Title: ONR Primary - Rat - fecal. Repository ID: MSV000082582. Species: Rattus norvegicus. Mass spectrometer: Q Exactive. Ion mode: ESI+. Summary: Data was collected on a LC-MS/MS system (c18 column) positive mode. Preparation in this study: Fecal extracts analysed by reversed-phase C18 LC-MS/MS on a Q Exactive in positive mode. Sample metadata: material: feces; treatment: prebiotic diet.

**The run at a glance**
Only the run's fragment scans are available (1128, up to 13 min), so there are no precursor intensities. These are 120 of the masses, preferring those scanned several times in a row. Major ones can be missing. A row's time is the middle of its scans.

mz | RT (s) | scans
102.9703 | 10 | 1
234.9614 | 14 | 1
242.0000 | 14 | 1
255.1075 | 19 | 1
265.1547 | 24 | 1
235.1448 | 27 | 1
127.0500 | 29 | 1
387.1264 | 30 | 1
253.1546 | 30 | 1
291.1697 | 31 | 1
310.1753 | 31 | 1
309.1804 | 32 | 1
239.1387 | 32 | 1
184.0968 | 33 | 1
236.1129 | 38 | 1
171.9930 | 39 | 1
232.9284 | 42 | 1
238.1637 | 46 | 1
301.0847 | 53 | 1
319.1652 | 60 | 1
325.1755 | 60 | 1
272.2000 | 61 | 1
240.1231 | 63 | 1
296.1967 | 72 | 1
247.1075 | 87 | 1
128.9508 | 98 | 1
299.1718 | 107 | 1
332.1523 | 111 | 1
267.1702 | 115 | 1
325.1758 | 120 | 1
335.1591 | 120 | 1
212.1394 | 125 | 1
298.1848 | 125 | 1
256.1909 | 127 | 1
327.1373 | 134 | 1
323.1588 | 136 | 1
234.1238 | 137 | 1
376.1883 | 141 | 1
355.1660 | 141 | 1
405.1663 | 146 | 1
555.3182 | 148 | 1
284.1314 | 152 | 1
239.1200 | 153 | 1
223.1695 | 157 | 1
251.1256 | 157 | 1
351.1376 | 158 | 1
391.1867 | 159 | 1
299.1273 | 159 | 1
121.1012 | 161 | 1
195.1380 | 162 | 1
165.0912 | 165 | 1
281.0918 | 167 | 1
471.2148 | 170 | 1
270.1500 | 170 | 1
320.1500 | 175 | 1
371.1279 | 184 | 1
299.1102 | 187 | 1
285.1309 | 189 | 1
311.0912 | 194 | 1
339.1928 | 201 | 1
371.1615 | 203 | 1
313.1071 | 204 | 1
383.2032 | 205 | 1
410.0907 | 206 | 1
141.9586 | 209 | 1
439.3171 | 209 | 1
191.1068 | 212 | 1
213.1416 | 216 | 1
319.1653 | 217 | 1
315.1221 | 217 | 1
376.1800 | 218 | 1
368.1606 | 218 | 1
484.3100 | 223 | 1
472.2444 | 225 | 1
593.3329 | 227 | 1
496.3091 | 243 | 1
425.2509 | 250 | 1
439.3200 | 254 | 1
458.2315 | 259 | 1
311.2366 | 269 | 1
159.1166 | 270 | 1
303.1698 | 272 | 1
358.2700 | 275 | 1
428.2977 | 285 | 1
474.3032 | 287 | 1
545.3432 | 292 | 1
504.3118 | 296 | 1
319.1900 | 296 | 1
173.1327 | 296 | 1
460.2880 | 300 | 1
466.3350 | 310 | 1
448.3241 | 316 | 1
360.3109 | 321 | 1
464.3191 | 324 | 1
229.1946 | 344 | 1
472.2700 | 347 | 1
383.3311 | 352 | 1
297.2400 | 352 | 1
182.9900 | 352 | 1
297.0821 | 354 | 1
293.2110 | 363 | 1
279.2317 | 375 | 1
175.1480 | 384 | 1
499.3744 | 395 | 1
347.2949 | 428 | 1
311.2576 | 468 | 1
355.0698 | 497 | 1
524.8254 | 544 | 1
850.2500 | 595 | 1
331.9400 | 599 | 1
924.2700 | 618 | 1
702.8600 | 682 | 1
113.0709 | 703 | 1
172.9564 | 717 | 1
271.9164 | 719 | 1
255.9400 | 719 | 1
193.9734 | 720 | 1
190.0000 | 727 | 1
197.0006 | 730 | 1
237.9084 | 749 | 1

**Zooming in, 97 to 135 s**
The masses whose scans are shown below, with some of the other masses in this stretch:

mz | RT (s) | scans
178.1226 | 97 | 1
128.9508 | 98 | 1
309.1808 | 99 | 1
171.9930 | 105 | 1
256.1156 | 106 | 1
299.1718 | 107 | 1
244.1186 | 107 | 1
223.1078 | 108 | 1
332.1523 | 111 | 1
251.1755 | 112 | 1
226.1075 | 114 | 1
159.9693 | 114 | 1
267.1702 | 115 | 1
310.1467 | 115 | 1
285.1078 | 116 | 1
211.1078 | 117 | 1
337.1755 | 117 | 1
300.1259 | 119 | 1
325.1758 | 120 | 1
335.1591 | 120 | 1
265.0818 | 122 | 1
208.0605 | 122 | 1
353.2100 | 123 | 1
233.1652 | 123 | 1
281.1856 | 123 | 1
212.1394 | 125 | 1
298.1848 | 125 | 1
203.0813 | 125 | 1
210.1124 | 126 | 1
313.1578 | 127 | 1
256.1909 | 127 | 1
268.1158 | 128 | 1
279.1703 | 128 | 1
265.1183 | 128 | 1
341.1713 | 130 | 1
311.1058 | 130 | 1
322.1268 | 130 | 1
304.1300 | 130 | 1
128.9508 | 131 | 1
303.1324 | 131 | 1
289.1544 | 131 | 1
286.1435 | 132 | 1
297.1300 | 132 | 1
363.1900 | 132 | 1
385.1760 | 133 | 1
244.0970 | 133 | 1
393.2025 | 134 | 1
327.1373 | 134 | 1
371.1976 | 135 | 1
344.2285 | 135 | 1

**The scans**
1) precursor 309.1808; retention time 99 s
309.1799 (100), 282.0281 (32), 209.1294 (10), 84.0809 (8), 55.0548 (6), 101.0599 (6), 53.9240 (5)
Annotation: Tentative composition C16H25N2O4+. This spectrum alone may not be enough to confirm it.

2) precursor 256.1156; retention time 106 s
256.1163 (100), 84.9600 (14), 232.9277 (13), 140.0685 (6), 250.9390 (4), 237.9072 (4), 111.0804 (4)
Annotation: Ion formula C10H19NNaO5+; adduct and structure open. This ion alone may not settle the call.

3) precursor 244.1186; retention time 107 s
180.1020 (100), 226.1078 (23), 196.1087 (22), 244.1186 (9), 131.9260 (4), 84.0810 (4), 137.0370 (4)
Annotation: Ion C11H18NO5+, likely [M+H]+ of C11H17NO5; structure open. (p = 0.75).
Assigned peaks: 244.1186: C11H18NO5+ (precursor); 226.1078: C11H16NO4+ loss of H2O; 180.1020: C10H14NO2+ loss of CH2O2 + H2O; 84.0810: C5H10N+ loss of C6H8O5

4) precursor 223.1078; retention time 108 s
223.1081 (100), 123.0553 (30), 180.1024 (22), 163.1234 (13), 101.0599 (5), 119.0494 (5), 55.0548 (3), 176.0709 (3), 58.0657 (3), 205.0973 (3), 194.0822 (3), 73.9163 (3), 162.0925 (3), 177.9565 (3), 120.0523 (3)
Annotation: [M]+ of C11H15N2O3, probably 5-(3-carbamoylpyridin-1-ium-1-yl)pentanoic acid, NC(=O)c1ccc[n+](CCCCC(=O)O)c1. (p = 0.71).
Assigned peaks: 223.1081: C11H15N2O3+ (precursor); 205.0973: C11H13N2O2+ loss of H2O; 194.0822: C10H12NO3+ loss of CH3N; 180.1024: C10H14NO2+ loss of HNCO; 176.0709: C10H10NO2+ loss of CH5NO; 162.0925: C10H12NO+ loss of CH3NO2; 123.0553: C6H7N2O+ loss of C5H8O2; 119.0494: C8H7O+ loss of C3H8N2O2; 101.0599: C5H9O2+ loss of C6H6N2O; 58.0657: C3H8N+ loss of C8H7NO3; 55.0548: C4H7+ loss of C7H8N2O3
Structure candidates for C11H15N2O3 [M]+, most likely first: 5-(3-carbamoylpyridin-1-ium-1-yl)pentanoic acid, NC(=O)c1ccc[n+](CCCCC(=O)O)c1 71%; not listed 29%

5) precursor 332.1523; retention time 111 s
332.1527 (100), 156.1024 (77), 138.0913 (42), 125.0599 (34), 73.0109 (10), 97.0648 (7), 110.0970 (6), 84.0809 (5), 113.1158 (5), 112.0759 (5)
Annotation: Tentative composition C15H26NO5S+. (p = 0.71).
Assigned peaks: 332.1527: C15H26NO5S+ (precursor); 156.1024: C8H14NO2+ loss of C7H12O3S; 138.0913: C8H12NO+ loss of C7H14O4S; 125.0599: C7H9O2+; 112.0759: C6H10NO+; 110.0970: C7H12N+; 97.0648: C6H9O+; 84.0809: C5H10N+; 73.0109: C3H5S+

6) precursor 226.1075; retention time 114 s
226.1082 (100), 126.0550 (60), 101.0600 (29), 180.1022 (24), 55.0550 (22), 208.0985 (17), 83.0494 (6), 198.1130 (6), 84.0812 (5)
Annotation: Ion C11H16NO4+, likely [M+H]+ of C11H15NO4; structure open. (p = 0.92).
Assigned peaks: 226.1082: C11H16NO4+ (precursor); 198.1130: C10H16NO3+ loss of CO; 180.1022: C10H14NO2+ loss of CH2O2; 126.0550: C6H8NO2+ loss of C5H8O2; 101.0600: C5H9O2+ loss of C6H7NO2; 84.0812: C5H10N+ loss of C6H6O4; 83.0494: C5H7O+ loss of C6H9NO3; 55.0550: C4H7+ loss of C7H9NO4
Structure candidates for C11H15NO4 [M+H]+, most likely first: 5-(3-hydroxy-2-methyl-4-oxo-1-pyridinyl)pentanoic acid, Cc1c(O)c(=O)ccn1CCCCC(=O)O 16%; Cc1cc(O)cc(=O)n1CCCCC(=O)O (in silico) 6%; not listed 78%

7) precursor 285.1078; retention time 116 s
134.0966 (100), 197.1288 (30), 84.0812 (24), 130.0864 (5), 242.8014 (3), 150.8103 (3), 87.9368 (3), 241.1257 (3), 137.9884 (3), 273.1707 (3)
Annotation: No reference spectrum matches. Ranked ion formulas (unconfirmed): C12H17N2O6+, score 0.81. The first would be C12H16N2O6 as [M+H]+. Under C12H17N2O6+: fragments: 197.1288 C10H17N2O2+, 134.0966 C9H12N+, 130.0864 C6H12NO2+, 84.0812 C5H10N+.

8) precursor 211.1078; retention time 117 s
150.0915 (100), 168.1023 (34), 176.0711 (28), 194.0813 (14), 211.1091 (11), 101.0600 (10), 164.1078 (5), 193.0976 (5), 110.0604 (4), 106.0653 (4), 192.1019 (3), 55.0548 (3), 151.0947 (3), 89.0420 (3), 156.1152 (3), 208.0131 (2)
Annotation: Ion C10H15N2O3+, likely [M+H]+ of C10H14N2O3; structure open. (p = 0.97).
Assigned peaks: 211.1091: C10H15N2O3+ (precursor); 194.0813: C10H12NO3+ loss of NH3; 193.0976: C10H13N2O2+ loss of H2O; 176.0711: C10H10NO2+ loss of H2O + NH3; 168.1023: C9H14NO2+ loss of HNCO; 150.0915: C9H12NO+ loss of CH3NO2; 101.0600: C5H9O2+ loss of C5H6N2O
Structure candidates for C10H14N2O3 [M+H]+, most likely first: NC(=O)c1ccn(CCCCC(=O)O)c1 (in silico) 10%; not listed 90%

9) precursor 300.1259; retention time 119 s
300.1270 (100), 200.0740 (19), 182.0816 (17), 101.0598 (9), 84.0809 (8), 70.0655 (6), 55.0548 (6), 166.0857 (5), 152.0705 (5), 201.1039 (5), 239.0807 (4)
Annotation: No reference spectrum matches. Ranked ion formulas (unconfirmed): C14H22NO4S+, score 0.47. Fragments with one fitting formula: 101.0598 C5H9O2+, 84.0809 C5H10N+, 70.0655 C4H8N+, 55.0548 C4H7+. Commonly read as 84.0809 (lysine or pipecolate immonium), 70.0655 (proline immonium), though other structures fit.

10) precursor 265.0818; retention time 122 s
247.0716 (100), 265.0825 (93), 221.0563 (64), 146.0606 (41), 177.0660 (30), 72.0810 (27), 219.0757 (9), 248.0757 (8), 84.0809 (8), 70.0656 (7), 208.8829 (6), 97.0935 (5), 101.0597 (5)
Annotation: Tentative composition C12H13N2O5+. (p = 0.64).
Assigned peaks: 265.0825: C12H13N2O5+ (precursor); 247.0716: C12H11N2O4+ loss of H2O; 221.0563: C10H9N2O4+ loss of C2H4O; 177.0660: C9H9N2O2+ loss of C3H4O3; 146.0606: C9H8NO+ loss of C3H5NO4; 101.0597: C5H9O2+ loss of C7H4N2O3; 70.0656: C4H8N+ loss of C8H5NO5

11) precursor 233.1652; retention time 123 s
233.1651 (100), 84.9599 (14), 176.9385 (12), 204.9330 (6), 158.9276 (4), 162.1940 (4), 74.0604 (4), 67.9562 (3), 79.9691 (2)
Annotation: Tentative composition C14H21N2O+. This ion alone may not settle the call.

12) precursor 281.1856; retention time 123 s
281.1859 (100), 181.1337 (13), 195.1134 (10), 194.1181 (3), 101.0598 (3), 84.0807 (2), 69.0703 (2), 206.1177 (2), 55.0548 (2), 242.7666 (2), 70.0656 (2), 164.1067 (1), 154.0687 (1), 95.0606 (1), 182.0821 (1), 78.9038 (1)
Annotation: Tentative composition C15H25N2O3+. (p = 0.51).
Assigned peaks: 281.1859: C15H25N2O3+ (precursor); 206.1177: C12H16NO2+ loss of C3H9NO; 195.1134: C10H15N2O2+ loss of C5H10O; 194.1181: C11H16NO2+ loss of C4H9NO; 182.0821: C9H12NO3+ loss of C6H13N; 181.1337: C10H17N2O+ loss of C5H8O2; 164.1067: C10H14NO+ loss of C5H11NO2; 101.0598: C5H9O2+ loss of C10H16N2O; 95.0606: C5H7N2+ loss of C10H18O3; 84.0807: C5H10N+ loss of C10H15NO3; 70.0656: C4H8N+; 69.0703: C5H9+; 55.0548: C4H7+

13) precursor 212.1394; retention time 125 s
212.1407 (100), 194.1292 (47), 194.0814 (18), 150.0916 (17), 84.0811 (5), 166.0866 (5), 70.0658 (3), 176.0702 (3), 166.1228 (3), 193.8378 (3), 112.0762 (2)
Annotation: Tentative composition C10H18N3O2+. (p = 0.83).
Assigned peaks: 212.1407: C10H18N3O2+ (precursor); 194.1292: C10H16N3O+ loss of H2O; 166.0866: C9H12NO2+ loss of CH6N2; 150.0916: C9H12NO+ loss of CH6N2O; 112.0762: C6H10NO+ loss of C4H8N2O; 84.0811: C5H10N+ loss of C5H8N2O2; 70.0658: C4H8N+ loss of C6H10N2O2

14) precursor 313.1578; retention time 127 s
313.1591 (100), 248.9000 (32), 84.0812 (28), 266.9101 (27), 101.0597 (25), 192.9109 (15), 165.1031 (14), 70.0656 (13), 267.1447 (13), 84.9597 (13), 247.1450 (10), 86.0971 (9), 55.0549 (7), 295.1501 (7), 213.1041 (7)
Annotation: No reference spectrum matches. No confident formula. Fragments with one fitting formula: 165.1031 C9H13N2O+, 101.0597 C5H9O2+, 86.0971 C5H12N+, 84.0812 C5H10N+, 70.0656 C4H8N+, 55.0549 C4H7+. Commonly read as 86.0971 (leucine or isoleucine immonium), 84.0812 (lysine or pipecolate immonium), 70.0656 (proline immonium), though other structures fit.

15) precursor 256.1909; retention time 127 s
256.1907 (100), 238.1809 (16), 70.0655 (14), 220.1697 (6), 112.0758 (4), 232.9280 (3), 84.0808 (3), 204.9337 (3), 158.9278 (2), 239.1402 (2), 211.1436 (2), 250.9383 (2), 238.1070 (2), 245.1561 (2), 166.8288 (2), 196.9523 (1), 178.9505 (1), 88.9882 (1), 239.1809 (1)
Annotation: Ion formula C14H26NO3+; adduct and structure open. (p = 0.95).
Assigned peaks: 256.1907: C14H26NO3+ (precursor); 238.1809: C14H24NO2+ loss of H2O; 220.1697: C14H22NO+ loss of 2 H2O; 112.0758: C6H10NO+ loss of C8H16O2; 84.0808: C5H10N+ loss of C9H16O3; 70.0655: C4H8N+ loss of C10H18O3

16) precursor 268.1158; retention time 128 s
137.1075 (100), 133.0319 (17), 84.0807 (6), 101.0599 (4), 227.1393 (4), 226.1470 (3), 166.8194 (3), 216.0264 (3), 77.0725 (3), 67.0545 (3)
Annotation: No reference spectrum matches. No confident formula. Fragments with one fitting formula: 137.1075 C8H13N2+, 84.0807 C5H10N+.

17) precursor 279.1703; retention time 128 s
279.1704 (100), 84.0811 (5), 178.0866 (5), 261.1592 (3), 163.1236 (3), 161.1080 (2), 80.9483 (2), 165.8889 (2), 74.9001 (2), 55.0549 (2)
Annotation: Tentative composition C15H23N2O3+. (p = 0.88).
Assigned peaks: 279.1704: C15H23N2O3+ (precursor); 261.1592: C15H21N2O2+ loss of H2O; 178.0866: C10H12NO2+ loss of C5H11NO; 163.1236: C10H15N2+ loss of C5H8O3; 161.1080: C10H13N2+ loss of C5H10O3; 84.0811: C5H10N+ loss of C10H13NO3; 55.0549: C4H7+

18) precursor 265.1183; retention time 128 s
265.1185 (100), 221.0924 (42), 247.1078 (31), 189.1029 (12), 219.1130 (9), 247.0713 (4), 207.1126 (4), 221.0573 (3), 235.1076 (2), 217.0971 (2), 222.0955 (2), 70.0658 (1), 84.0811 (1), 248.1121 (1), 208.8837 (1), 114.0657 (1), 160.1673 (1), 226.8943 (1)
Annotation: Tentative composition C13H17N2O4+. This ion alone may not settle the call. (p = 0.81).
Assigned peaks: 265.1185: C13H17N2O4+ (precursor); 247.1078: C13H15N2O3+ loss of H2O; 235.1076: C12H15N2O3+ loss of CH2O; 221.0924: C11H13N2O3+ loss of C2H4O; 219.1130: C12H15N2O2+ loss of CH2O2; 217.0971: C12H13N2O2+ loss of CH4O2; 207.1126: C11H15N2O2+ loss of C2H2O2; 189.1029: C11H13N2O+ loss of C2H4O3

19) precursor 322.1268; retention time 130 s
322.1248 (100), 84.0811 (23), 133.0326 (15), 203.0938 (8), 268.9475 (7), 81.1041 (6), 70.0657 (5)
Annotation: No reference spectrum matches. Ranked ion formulas (unconfirmed): C17H21FNO2S+, score 0.09. Fragments with one fitting formula: 84.0811 C5H10N+, 70.0657 C4H8N+. Commonly read as 84.0811 (lysine or pipecolate immonium), 70.0657 (proline immonium), though other structures fit.

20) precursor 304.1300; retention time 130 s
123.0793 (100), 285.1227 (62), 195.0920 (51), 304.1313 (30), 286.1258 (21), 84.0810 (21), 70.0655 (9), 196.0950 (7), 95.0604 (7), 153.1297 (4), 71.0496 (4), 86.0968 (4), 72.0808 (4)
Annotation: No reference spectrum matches. No confident formula. Fragments with one fitting formula: 95.0604 C5H7N2+, 84.0810 C5H10N+, 70.0655 C4H8N+. Commonly read as 84.0810 (lysine or pipecolate immonium), though other structures fit.

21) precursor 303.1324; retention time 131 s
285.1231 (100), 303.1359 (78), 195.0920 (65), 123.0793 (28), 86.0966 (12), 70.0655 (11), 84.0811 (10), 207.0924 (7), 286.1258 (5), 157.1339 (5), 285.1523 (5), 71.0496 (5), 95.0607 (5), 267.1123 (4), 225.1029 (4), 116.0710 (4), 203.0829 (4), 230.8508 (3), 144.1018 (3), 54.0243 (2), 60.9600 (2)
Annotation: Ion C16H19N2O4+, likely [M+H]+ of C16H18N2O4; structure open. A better scan would help confirm this. (p = 0.77).
Assigned peaks: 303.1359: C16H19N2O4+ (precursor); 285.1231: C16H17N2O3+ loss of H2O; 267.1123: C16H15N2O2+ loss of 2 H2O; 225.1029: C14H13N2O+ loss of C2H6O3; 207.0924: C14H11N2+; 195.0920: C13H11N2+ loss of C3H8O4; 95.0607: C5H7N2+; 86.0966: C5H12N+; 84.0811: C5H10N+; 71.0496: C4H7O+; 70.0655: C4H8N+
Structure candidates for C16H18N2O4 [M+H]+, most likely first: Aspergillspin B, OCC(O)C(O)CC(O)c1nccc2c1[nH]c1ccccc12 38%; not listed 62%

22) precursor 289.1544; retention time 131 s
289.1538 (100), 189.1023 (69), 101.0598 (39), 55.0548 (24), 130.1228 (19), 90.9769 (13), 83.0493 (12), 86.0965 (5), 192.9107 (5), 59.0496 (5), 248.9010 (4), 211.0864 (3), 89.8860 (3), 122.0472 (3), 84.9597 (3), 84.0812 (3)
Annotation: Tentative composition C16H21N2O3+. This spectrum alone may not be enough to confirm it. (p = 0.68).
Assigned peaks: 289.1538: C16H21N2O3+ (precursor); 211.0864: C13H11N2O+; 189.1023: C11H13N2O+ loss of C5H8O2; 130.1228: C7H16NO+ loss of C9H5NO2; 101.0598: C5H9O2+ loss of C11H12N2O; 86.0965: C5H12N+; 83.0493: C5H7O+; 59.0496: C3H7O+; 55.0548: C4H7+

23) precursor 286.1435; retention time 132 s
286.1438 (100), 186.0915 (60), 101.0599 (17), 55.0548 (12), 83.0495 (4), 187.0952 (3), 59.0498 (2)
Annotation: Ion formula C17H20NO3+; adduct and structure open. (p = 1.00).
Assigned peaks: 286.1438: C17H20NO3+ (precursor); 186.0915: C12H12NO+ loss of C5H8O2; 101.0599: C5H9O2+ loss of C12H11NO; 83.0495: C5H7O+; 55.0548: C4H7+

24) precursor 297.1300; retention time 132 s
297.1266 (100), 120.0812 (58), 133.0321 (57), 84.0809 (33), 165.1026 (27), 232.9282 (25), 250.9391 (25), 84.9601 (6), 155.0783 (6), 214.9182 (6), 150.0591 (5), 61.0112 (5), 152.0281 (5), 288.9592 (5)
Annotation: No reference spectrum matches. No confident formula. Fragments with one fitting formula: 84.0809 C5H10N+. Commonly read as 84.0809 (lysine or pipecolate immonium), though other structures fit.

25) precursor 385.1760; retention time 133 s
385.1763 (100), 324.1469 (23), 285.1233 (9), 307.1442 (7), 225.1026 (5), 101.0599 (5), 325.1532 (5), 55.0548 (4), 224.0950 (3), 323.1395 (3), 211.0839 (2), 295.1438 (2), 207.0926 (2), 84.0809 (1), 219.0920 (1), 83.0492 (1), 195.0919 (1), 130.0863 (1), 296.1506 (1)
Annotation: C21H25N2O5+ fits the precursor's mass; [M+H]+ of C21H24N2O5. Structure not assigned.
Assigned peaks: 385.1763: C21H25N2O5+ (precursor); 324.1469: C19H20N2O3+•; 323.1395: C19H19N2O3+ loss of C2H6O2; 307.1442: C19H19N2O2+ loss of C2H6O3; 295.1438: C18H19N2O2+ loss of C3H6O3; 285.1233: C16H17N2O3+ loss of C5H8O2; 225.1026: C14H13N2O+ loss of C7H12O4; 224.0950: C14H12N2O+•; 219.0920: C15H11N2+ loss of C6H14O5; 211.0839: C10H13NO4+•; 207.0926: C14H11N2+ loss of C7H14O5; 195.0919: C13H11N2+ loss of C8H14O5; 101.0599: C5H9O2+; 84.0809: C5H10N+; 83.0492: C5H7O+; 55.0548: C4H7+

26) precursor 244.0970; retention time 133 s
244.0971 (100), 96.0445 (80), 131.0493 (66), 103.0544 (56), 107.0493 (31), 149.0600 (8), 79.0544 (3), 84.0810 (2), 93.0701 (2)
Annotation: Ion formula C14H14NO3+; adduct and structure open. (p = 0.94).
Assigned peaks: 244.0971: C14H14NO3+ (precursor); 149.0600: C9H9O2+ loss of C5H5NO; 131.0493: C9H7O+ loss of C5H7NO2; 107.0493: C7H7O+ loss of C7H7NO2; 103.0544: C8H7+ loss of C6H7NO3; 96.0445: C5H6NO+ loss of C9H8O2

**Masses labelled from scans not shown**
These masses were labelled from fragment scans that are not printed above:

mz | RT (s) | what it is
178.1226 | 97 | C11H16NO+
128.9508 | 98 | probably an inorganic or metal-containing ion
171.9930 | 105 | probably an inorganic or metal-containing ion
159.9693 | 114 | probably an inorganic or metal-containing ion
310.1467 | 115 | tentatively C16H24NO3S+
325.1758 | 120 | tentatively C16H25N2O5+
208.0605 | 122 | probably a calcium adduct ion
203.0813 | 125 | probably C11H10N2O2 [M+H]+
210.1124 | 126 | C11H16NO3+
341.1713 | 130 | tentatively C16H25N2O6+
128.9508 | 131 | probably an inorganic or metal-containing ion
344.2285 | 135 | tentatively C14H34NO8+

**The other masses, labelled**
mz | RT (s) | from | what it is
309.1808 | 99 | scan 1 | tentatively C16H25N2O4+
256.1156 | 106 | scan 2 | probably C10H19NNaO5+
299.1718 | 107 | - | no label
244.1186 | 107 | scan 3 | probably C11H17NO5 [M+H]+
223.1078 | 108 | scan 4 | likely 5-(3-carbamoylpyridin-1-ium-1-yl)pentanoic acid, C11H15N2O3 [M]+
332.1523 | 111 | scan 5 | tentatively C15H26NO5S+
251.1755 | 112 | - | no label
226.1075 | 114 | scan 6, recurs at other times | probably C11H15NO4 [M+H]+ (perhaps background, or a peak's tail)
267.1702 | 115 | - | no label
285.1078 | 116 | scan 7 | no label
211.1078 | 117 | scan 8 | probably C10H14N2O3 [M+H]+
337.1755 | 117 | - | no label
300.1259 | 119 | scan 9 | no label
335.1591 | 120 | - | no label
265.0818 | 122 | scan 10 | tentatively C12H13N2O5+
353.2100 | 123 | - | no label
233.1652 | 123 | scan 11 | tentatively C14H21N2O+
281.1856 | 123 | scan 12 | tentatively C15H25N2O3+
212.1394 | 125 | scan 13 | tentatively C10H18N3O2+
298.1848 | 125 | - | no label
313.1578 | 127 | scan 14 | no label
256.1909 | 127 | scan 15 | C14H26NO3+
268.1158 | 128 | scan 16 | no label
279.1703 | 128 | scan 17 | tentatively C15H23N2O3+
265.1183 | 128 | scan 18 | tentatively C13H17N2O4+
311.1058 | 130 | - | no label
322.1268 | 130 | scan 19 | no label
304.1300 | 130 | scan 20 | no label
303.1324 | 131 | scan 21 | probably C16H18N2O4 [M+H]+
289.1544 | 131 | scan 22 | tentatively C16H21N2O3+
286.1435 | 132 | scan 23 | C17H20NO3+
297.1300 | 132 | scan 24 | no label
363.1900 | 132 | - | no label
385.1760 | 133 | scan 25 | probably C21H24N2O5 [M+H]+
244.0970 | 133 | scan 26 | C14H14NO3+
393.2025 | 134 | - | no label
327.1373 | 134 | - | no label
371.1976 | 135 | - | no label